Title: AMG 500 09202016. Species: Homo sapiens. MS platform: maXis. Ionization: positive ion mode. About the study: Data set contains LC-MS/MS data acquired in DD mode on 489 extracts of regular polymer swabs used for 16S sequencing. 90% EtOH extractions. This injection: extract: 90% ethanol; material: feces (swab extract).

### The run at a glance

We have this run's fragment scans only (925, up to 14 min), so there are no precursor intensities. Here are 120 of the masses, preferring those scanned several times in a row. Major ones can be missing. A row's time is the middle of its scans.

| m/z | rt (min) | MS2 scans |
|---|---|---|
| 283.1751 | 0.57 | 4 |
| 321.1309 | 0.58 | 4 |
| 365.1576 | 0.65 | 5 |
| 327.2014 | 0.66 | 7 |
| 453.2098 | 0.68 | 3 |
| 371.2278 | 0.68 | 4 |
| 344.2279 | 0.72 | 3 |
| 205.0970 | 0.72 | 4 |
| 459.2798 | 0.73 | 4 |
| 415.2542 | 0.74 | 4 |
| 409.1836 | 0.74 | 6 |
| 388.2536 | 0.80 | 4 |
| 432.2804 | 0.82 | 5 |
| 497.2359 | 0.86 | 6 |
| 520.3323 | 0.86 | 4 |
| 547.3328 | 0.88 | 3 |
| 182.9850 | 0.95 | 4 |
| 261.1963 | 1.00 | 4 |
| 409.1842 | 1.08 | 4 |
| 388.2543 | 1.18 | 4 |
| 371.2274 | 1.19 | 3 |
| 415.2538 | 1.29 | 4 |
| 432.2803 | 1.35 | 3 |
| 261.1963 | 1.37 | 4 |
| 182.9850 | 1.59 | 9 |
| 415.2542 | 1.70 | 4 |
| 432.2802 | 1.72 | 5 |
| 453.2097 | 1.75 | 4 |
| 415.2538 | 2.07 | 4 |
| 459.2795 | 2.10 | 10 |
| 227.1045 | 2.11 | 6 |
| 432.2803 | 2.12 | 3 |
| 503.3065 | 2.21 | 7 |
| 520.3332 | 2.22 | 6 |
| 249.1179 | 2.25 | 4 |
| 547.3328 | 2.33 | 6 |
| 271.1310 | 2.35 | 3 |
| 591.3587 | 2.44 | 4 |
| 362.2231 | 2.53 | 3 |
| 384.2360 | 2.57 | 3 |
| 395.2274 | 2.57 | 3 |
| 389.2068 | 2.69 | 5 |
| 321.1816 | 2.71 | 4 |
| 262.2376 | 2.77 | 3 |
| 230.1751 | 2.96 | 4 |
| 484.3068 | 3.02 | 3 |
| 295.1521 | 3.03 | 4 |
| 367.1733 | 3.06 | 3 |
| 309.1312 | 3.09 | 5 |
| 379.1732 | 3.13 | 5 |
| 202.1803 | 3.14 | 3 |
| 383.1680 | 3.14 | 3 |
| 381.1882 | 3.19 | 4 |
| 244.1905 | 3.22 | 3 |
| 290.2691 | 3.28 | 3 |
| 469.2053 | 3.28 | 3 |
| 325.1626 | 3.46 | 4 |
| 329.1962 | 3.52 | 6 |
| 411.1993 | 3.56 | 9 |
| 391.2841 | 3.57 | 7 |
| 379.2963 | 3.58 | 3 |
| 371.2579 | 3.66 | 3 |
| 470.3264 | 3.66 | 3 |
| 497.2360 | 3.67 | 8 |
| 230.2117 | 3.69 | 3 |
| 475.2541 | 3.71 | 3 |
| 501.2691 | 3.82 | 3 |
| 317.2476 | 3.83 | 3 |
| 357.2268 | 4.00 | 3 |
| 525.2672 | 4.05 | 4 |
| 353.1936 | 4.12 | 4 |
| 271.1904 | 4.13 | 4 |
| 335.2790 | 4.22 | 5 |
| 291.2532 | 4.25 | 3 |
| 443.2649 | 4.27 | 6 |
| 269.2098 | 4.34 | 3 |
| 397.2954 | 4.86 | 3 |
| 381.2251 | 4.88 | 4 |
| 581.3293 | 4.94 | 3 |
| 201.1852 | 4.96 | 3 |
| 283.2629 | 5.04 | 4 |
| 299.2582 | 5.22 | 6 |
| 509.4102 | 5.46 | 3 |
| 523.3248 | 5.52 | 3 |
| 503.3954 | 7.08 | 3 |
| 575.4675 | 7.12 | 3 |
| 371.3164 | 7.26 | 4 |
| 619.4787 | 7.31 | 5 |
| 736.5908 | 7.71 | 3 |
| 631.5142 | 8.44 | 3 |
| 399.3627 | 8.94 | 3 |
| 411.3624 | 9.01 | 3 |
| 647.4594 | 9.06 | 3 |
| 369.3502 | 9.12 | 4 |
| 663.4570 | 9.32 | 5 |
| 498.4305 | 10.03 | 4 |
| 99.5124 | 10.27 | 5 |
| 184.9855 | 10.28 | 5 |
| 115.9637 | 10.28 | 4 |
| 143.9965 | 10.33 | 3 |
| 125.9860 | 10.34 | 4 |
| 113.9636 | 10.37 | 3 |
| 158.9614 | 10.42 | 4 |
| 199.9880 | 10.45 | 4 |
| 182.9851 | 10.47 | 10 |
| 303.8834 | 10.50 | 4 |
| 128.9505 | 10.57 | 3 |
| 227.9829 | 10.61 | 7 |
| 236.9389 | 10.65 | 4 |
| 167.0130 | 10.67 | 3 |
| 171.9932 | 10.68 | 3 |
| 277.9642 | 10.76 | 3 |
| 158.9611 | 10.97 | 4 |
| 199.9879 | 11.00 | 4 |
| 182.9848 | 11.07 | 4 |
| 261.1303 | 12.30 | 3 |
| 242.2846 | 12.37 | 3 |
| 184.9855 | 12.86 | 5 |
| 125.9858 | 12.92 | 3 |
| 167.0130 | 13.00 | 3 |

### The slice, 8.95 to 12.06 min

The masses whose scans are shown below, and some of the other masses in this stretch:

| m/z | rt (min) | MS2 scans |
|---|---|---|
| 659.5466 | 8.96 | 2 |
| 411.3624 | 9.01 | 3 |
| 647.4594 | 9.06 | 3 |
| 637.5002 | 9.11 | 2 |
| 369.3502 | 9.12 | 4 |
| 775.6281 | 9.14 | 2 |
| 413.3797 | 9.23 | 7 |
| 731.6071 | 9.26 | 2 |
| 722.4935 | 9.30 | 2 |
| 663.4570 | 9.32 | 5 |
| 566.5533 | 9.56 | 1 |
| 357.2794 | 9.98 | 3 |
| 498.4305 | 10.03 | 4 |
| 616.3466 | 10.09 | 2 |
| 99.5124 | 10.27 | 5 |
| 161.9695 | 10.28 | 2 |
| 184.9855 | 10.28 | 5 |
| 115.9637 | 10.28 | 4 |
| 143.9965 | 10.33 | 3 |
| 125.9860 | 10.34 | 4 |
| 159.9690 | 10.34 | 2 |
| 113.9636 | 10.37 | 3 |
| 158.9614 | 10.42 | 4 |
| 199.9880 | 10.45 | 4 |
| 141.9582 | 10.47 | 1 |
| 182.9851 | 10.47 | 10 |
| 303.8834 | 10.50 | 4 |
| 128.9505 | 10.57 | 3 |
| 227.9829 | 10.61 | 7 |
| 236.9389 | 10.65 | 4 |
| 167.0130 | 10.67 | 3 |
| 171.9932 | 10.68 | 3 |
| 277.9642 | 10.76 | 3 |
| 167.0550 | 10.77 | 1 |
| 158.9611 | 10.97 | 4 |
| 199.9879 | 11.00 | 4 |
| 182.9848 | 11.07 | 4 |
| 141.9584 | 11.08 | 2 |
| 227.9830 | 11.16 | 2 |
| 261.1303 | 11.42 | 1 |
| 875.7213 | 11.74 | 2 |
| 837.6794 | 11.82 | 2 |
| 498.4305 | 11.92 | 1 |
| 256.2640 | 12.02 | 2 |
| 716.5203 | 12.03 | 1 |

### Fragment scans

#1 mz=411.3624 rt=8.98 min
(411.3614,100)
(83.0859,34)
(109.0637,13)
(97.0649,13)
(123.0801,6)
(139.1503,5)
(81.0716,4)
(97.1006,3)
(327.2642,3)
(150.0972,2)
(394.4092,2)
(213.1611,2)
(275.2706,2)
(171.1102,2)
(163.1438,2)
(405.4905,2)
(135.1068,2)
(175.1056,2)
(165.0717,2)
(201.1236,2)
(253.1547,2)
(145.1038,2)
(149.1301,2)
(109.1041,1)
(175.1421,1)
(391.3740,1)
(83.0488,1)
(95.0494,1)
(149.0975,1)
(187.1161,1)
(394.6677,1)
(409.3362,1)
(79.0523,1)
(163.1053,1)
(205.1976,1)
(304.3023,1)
Composition C29H47O+; not identified further. This scan alone may not settle the call.
Chance of each structure for C29H46O [M+H]+:
CC(C)=C(C)CCC(C)C1CCC2C3C(C)CC4=CC(=O)CCC4(C)C3CCC12C (0.11)
Stigmasta-4,22-dien-3-one, CCC(C=CC(C)C1CCC2C3CCC4=CC(=O)CCC4(C)C3CCC12C)C(C)C (0.08)
C=C(CCC(C)C1CCC2C3CCC4=CC(=O)CCC4(C)C3CCC12C)C(C)(C)C (0.07)
C=C(C)C(C)(C)CCC(C)C1CCC2C3CCC4=CC(=O)CCC4(C)C3CCC12C (0.07)
Stigmasta-4,25-dien-3-one, C=C(C)C(CC)CCC(C)C1CCC2C3CCC4=CC(=O)CCC4(C)C3CCC12C (0.05)
something else (0.62)

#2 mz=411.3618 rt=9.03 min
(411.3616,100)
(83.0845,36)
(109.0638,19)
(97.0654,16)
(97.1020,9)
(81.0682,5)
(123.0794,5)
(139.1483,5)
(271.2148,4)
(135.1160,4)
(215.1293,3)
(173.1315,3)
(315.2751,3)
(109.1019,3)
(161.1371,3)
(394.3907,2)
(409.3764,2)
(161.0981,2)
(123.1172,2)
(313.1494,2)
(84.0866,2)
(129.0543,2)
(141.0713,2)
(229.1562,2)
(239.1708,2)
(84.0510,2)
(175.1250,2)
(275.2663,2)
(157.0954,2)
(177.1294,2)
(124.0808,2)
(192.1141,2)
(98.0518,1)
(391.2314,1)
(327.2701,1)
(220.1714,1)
C29H47O+; most likely C29H46O as [M+H]+. No structure assigned. Class: Steroids and steroid derivatives.
Chance of each structure for C29H46O [M+H]+:
Stigmasta-4,22-dien-3-one, CCC(C=CC(C)C1CCC2C3CCC4=CC(=O)CCC4(C)C3CCC12C)C(C)C (0.49)
C=C(C)C(C)(C)CCC(C)C1CCC2C3CCC4=CC(=O)CCC4(C)C3CCC12C (0.04)
CCC(=CCC(C)C)C(C)C1CCC2C3CCC4=CC(=O)CCC4(C)C3CCC12C (0.04)
something else (0.43)

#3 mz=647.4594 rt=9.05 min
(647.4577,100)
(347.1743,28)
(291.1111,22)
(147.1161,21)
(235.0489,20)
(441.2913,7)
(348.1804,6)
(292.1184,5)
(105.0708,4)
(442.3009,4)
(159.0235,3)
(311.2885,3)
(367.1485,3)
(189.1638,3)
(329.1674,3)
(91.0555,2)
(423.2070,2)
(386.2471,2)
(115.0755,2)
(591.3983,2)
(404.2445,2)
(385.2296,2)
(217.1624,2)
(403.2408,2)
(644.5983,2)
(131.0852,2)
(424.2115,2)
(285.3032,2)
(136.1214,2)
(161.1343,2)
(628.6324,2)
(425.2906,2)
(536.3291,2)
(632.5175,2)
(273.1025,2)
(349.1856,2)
Assigned product ions: 347.1743 C20H28O3P+, 189.1638 C14H21+, 147.1161 C11H15+. [M+H]+ of C42H63O3P; best candidate, uncertain: Irgafos 168, CC(C)(C)c1ccc(OP(Oc2ccc(C(C)(C)C)cc2C(C)(C)C)Oc2ccc(C(C)(C)C)cc2C(C)(C)C)c(C(C)(C)C)c1. Class: Benzene and substituted derivatives.
Chance of each structure for C42H63O3P [M+H]+:
Irgafos 168, CC(C)(C)c1ccc(OP(Oc2ccc(C(C)(C)C)cc2C(C)(C)C)Oc2ccc(C(C)(C)C)cc2C(C)(C)C)c(C(C)(C)C)c1 (0.66)
tris[2-tert-butyl-4-(2-methylpropyl)phenyl] phosphite, CC(C)Cc1ccc(OP(Oc2ccc(CC(C)C)cc2C(C)(C)C)Oc2ccc(CC(C)C)cc2C(C)(C)C)c(C(C)(C)C)c1 (0.03)
something else (0.31)

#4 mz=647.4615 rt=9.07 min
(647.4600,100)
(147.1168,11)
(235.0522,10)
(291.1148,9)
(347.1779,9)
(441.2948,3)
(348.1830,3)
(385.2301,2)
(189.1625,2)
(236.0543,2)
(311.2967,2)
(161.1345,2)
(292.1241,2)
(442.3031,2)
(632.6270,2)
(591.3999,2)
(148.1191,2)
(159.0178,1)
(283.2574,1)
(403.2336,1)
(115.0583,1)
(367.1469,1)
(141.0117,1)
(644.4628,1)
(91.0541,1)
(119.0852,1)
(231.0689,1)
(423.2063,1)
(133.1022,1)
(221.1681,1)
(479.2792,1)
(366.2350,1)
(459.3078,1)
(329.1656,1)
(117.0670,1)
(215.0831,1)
Neutral losses: C4H8 to 591.3999. [M+H]+ of C42H63O3P; best candidate, uncertain: Irgafos 168, CC(C)(C)c1ccc(OP(Oc2ccc(C(C)(C)C)cc2C(C)(C)C)Oc2ccc(C(C)(C)C)cc2C(C)(C)C)c(C(C)(C)C)c1.
Chance of each structure for C42H63O3P [M+H]+:
Irgafos 168, CC(C)(C)c1ccc(OP(Oc2ccc(C(C)(C)C)cc2C(C)(C)C)Oc2ccc(C(C)(C)C)cc2C(C)(C)C)c(C(C)(C)C)c1 (0.58)
tris(3,5-ditert-butylphenyl) phosphite, CC(C)(C)c1cc(OP(Oc2cc(C(C)(C)C)cc(C(C)(C)C)c2)Oc2cc(C(C)(C)C)cc(C(C)(C)C)c2)cc(C(C)(C)C)c1 (0.04)
something else (0.38)

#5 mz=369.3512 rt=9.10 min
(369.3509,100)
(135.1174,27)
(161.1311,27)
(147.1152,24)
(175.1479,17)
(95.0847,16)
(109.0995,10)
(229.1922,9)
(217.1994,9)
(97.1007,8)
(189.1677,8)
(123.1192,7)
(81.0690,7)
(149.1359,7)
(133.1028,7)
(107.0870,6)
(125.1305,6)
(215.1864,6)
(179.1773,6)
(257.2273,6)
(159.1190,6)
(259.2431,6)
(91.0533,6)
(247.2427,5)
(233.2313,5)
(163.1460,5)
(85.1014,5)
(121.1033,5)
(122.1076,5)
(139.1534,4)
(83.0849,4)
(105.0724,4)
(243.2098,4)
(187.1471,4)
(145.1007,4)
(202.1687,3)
C27H45+; most likely C27H46O as [M+H-H2O]+. No structure assigned. This scan alone may not settle the call.
Chance of each structure:
Cholesterol, CC(C)CCCC(C)C1CCC2C3CC=C4CC(O)CCC4(C)C3CCC12C as [M+H-H2O]+ (0.18)
CCCCCCC(C)C1CCC2C3CC=C4CC(O)CCC4(C)C3CCC12C as [M+H-H2O]+ (0.09)
5-beta-cholestan-3-beta,6-beta-diol, CC(C)CCCC(C)C1CCC2C3CC(O)C4CC(O)CCC4(C)C3CCC12C as [M+H-2H2O]+ (0.06)
5beta-cholestane-3alpha,7alpha-diol, CC(C)CCCC(C)C1CCC2C3C(O)CC4CC(O)CCC4(C)C3CCC12C as [M+H-2H2O]+ (0.05)
CC(CCC(C)(C)C)C1CCC2C3CC=C4CC(O)CCC4(C)C3CCC12C as [M+H-H2O]+ (0.04)
something else (0.58)

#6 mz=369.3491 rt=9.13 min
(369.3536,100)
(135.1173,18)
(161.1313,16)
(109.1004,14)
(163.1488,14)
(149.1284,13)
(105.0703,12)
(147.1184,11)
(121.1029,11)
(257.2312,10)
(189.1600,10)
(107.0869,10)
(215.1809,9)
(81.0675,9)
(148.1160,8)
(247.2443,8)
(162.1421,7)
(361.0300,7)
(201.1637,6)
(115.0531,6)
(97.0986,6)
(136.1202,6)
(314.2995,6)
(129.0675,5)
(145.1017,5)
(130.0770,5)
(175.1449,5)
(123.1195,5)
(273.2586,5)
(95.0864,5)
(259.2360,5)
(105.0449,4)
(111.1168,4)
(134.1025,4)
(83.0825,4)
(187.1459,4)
Composition C27H45+; not identified further. This scan alone may not settle the call.

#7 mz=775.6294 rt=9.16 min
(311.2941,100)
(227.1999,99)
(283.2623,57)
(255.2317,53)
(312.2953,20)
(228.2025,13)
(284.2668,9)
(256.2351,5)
Tentative composition C44H87O10+. This ion alone may not settle the call.

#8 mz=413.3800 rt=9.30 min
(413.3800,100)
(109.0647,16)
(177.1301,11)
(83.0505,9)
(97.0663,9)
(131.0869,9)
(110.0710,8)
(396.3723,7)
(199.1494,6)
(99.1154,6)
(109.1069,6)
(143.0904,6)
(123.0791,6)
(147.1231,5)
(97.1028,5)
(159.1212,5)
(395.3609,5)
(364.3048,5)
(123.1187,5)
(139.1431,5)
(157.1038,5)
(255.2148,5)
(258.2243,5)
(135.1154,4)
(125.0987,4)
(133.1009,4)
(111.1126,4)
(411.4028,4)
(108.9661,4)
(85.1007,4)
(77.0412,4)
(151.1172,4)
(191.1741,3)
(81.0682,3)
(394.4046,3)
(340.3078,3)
Composition C29H49O+; not identified further. This scan alone may not settle the call.

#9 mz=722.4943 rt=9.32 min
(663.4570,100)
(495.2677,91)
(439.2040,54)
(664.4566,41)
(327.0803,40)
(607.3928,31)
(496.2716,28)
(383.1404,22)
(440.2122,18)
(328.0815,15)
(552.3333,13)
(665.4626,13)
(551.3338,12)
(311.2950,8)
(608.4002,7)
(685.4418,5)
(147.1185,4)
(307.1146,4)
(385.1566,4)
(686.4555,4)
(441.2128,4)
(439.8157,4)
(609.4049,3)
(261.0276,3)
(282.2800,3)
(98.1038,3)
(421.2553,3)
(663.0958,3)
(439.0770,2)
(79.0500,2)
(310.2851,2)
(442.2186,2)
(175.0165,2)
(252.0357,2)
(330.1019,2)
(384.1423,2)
Tentative composition C44H69NO5P+.

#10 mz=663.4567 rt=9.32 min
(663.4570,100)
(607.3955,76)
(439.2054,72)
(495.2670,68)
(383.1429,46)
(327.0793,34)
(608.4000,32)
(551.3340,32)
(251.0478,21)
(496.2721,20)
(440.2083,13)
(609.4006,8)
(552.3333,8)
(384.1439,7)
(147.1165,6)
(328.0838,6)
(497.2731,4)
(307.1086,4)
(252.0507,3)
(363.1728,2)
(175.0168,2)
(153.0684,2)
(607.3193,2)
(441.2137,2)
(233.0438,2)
Neutral losses: C4H8 to 607.3955. Composition C42H64O4P+; not identified further.

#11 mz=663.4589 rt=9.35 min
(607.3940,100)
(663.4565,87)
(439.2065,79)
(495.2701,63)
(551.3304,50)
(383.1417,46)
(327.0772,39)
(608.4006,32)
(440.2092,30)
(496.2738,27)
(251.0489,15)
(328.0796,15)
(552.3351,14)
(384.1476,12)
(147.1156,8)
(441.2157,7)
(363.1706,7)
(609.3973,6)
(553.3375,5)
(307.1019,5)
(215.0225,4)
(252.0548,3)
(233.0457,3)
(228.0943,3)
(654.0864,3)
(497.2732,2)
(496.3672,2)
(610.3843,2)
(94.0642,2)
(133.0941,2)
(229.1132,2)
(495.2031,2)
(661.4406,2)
Neutral losses: C4H8 to 607.3940. Likely Tris(2,4-di-tert-butylphenyl)phosphate, CC(C)(C)c1ccc(OP(=O)(Oc2ccc(C(C)(C)C)cc2C(C)(C)C)Oc2ccc(C(C)(C)C)cc2C(C)(C)C)c(C(C)(C)C)c1 (C42H63O4P, [M+H]+).

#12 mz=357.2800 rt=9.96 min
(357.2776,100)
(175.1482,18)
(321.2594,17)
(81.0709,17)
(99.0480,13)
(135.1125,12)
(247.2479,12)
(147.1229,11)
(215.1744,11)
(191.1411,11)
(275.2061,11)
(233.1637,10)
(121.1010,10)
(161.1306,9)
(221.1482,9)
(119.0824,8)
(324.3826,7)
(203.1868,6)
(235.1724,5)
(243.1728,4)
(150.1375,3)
Neutral losses: 2 H2O to 321.2594. Composition C24H37O2+; not identified further. This scan alone may not settle the call.

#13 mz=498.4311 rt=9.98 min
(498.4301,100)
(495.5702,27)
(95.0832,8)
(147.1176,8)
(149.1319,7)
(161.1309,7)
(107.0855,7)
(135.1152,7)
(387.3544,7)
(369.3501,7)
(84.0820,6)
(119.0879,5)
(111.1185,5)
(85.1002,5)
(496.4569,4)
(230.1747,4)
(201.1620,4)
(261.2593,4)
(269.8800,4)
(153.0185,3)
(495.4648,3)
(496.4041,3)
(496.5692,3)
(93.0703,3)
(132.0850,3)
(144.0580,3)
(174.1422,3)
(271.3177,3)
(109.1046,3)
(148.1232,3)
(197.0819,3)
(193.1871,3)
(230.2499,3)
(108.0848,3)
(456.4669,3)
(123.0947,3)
Tentative composition C33H56NO2+. This scan alone may not settle the call.

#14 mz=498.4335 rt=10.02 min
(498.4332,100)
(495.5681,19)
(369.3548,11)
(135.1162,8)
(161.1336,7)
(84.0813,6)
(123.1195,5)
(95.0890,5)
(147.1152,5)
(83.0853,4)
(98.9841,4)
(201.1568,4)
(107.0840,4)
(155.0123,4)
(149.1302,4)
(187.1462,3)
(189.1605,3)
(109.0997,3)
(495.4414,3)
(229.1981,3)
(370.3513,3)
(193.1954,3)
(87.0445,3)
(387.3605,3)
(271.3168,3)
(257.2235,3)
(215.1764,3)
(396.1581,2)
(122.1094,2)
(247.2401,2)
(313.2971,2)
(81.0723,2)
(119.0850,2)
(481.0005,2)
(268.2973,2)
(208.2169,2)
Tentative composition C33H56NO2+. This scan alone may not settle the call.

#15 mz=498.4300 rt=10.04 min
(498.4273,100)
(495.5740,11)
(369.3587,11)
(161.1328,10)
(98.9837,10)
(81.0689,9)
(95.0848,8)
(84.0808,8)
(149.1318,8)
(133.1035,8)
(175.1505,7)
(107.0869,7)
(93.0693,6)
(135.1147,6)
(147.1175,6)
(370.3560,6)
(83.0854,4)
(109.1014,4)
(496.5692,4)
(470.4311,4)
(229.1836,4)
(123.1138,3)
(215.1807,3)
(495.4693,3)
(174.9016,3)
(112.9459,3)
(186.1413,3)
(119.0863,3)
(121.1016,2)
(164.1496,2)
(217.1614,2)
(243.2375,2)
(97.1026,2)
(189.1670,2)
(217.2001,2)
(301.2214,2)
Assigned ions: 161.1328 C12H17+, 95.0848 C7H11+, 84.0808 C5H10N+, 81.0689 C6H9+. Composition C33H56NO2+; not identified further.

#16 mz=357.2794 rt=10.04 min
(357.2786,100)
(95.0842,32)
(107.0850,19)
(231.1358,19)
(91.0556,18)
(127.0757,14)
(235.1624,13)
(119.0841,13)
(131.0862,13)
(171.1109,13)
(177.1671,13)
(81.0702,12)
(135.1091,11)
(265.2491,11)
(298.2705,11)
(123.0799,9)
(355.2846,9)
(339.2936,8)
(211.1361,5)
Tentative composition C24H37O2+. This scan alone may not settle the call.

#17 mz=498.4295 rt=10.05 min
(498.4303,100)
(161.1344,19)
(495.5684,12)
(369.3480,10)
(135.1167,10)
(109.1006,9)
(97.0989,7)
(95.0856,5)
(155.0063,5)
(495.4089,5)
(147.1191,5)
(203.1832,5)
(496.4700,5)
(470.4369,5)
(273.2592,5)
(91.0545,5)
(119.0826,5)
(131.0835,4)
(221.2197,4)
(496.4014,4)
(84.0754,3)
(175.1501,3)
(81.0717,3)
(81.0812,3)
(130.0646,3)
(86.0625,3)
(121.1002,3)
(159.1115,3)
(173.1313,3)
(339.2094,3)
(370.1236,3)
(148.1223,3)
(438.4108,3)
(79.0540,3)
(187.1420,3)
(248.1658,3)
Composition C33H56NO2+; not identified further.

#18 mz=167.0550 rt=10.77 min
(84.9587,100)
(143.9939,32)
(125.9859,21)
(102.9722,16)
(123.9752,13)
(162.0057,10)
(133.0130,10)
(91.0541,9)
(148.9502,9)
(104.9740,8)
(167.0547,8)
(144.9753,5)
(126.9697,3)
Likely inorganic or metal-containing ion. This scan alone may not settle the call.

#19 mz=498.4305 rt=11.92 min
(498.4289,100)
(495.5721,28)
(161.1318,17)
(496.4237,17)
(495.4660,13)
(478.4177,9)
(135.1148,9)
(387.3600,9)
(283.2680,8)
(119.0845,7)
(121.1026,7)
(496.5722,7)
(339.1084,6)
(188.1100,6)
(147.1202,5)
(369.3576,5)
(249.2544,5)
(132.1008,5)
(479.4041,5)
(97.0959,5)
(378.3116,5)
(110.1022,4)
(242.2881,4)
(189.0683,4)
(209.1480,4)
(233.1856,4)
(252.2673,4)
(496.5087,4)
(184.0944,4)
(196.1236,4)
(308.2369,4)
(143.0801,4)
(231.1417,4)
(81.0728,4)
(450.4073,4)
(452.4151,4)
Fragments with one fitting formula: 161.1318 C12H17+, 119.0845 C9H11+. Formula: undetermined. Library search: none.

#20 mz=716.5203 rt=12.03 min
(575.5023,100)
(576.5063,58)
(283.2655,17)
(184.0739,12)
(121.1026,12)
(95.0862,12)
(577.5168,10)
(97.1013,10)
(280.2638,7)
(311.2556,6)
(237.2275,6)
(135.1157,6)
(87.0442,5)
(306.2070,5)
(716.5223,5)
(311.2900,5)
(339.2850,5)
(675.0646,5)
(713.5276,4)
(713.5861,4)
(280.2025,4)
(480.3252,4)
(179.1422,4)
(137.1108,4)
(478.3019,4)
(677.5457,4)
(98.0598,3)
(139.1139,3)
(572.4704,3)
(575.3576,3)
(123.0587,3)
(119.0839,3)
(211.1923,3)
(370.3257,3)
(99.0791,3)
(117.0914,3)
Fragment formulas: 577.5168 C37H69O4+, 575.5023 C37H67O4+, 280.2638 C18H34NO+, 184.0739 C5H15NO4P+, 97.1013 C7H13+, 95.0862 C7H11+. Composition C39H75NO8P+; not identified further.

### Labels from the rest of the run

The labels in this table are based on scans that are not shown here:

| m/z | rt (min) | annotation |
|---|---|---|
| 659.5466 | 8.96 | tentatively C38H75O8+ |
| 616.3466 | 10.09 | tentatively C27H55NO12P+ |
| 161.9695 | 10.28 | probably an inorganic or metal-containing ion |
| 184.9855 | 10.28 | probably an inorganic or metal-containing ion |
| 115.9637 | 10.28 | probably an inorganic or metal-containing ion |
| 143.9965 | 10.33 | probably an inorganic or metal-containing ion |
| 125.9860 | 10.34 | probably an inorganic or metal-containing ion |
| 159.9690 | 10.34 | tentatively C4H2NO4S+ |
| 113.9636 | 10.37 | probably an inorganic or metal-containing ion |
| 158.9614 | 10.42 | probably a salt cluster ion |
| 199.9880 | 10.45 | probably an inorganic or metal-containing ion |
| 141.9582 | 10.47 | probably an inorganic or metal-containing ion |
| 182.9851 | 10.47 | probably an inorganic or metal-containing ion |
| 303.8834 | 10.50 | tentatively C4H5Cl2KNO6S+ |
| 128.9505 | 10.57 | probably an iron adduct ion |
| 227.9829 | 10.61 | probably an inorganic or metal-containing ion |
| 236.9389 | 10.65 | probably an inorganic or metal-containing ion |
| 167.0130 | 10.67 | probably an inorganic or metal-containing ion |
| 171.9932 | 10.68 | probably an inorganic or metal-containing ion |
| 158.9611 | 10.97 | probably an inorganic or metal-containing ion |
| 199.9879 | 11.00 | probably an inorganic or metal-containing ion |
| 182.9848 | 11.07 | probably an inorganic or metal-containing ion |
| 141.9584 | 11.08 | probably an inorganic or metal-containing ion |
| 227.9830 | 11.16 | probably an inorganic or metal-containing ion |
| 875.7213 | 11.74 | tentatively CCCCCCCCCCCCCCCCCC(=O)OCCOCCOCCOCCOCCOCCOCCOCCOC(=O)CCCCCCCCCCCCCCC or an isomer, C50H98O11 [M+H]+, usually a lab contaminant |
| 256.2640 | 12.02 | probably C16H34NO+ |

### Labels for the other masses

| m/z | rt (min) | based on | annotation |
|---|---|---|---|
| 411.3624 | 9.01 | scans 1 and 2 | probably C29H46O [M+H]+ |
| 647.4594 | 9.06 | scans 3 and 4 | tentatively Irgafos 168, C42H63O3P [M+H]+, usually a lab contaminant |
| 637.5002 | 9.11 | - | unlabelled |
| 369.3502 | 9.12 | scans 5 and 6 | probably C27H46O [M+H-H2O]+ |
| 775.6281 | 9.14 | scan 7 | tentatively C44H87O10+ |
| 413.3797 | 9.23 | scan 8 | probably C29H49O+ |
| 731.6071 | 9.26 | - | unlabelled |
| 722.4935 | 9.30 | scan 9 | tentatively C44H69NO5P+ |
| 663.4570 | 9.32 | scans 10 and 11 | likely Tris(2,4-di-tert-butylphenyl)phosphate, C42H63O4P [M+H]+, usually a lab contaminant |
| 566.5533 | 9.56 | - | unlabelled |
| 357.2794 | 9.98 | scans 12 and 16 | probably C24H37O2+ |
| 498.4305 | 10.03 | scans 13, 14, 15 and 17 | tentatively C33H56NO2+ |
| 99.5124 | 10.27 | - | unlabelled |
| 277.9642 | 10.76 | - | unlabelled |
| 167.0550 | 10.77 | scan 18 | probably an inorganic or metal-containing ion |
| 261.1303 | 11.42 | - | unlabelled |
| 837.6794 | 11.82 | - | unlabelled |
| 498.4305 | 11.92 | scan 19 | unlabelled |
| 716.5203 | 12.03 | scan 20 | C39H75NO8P+ |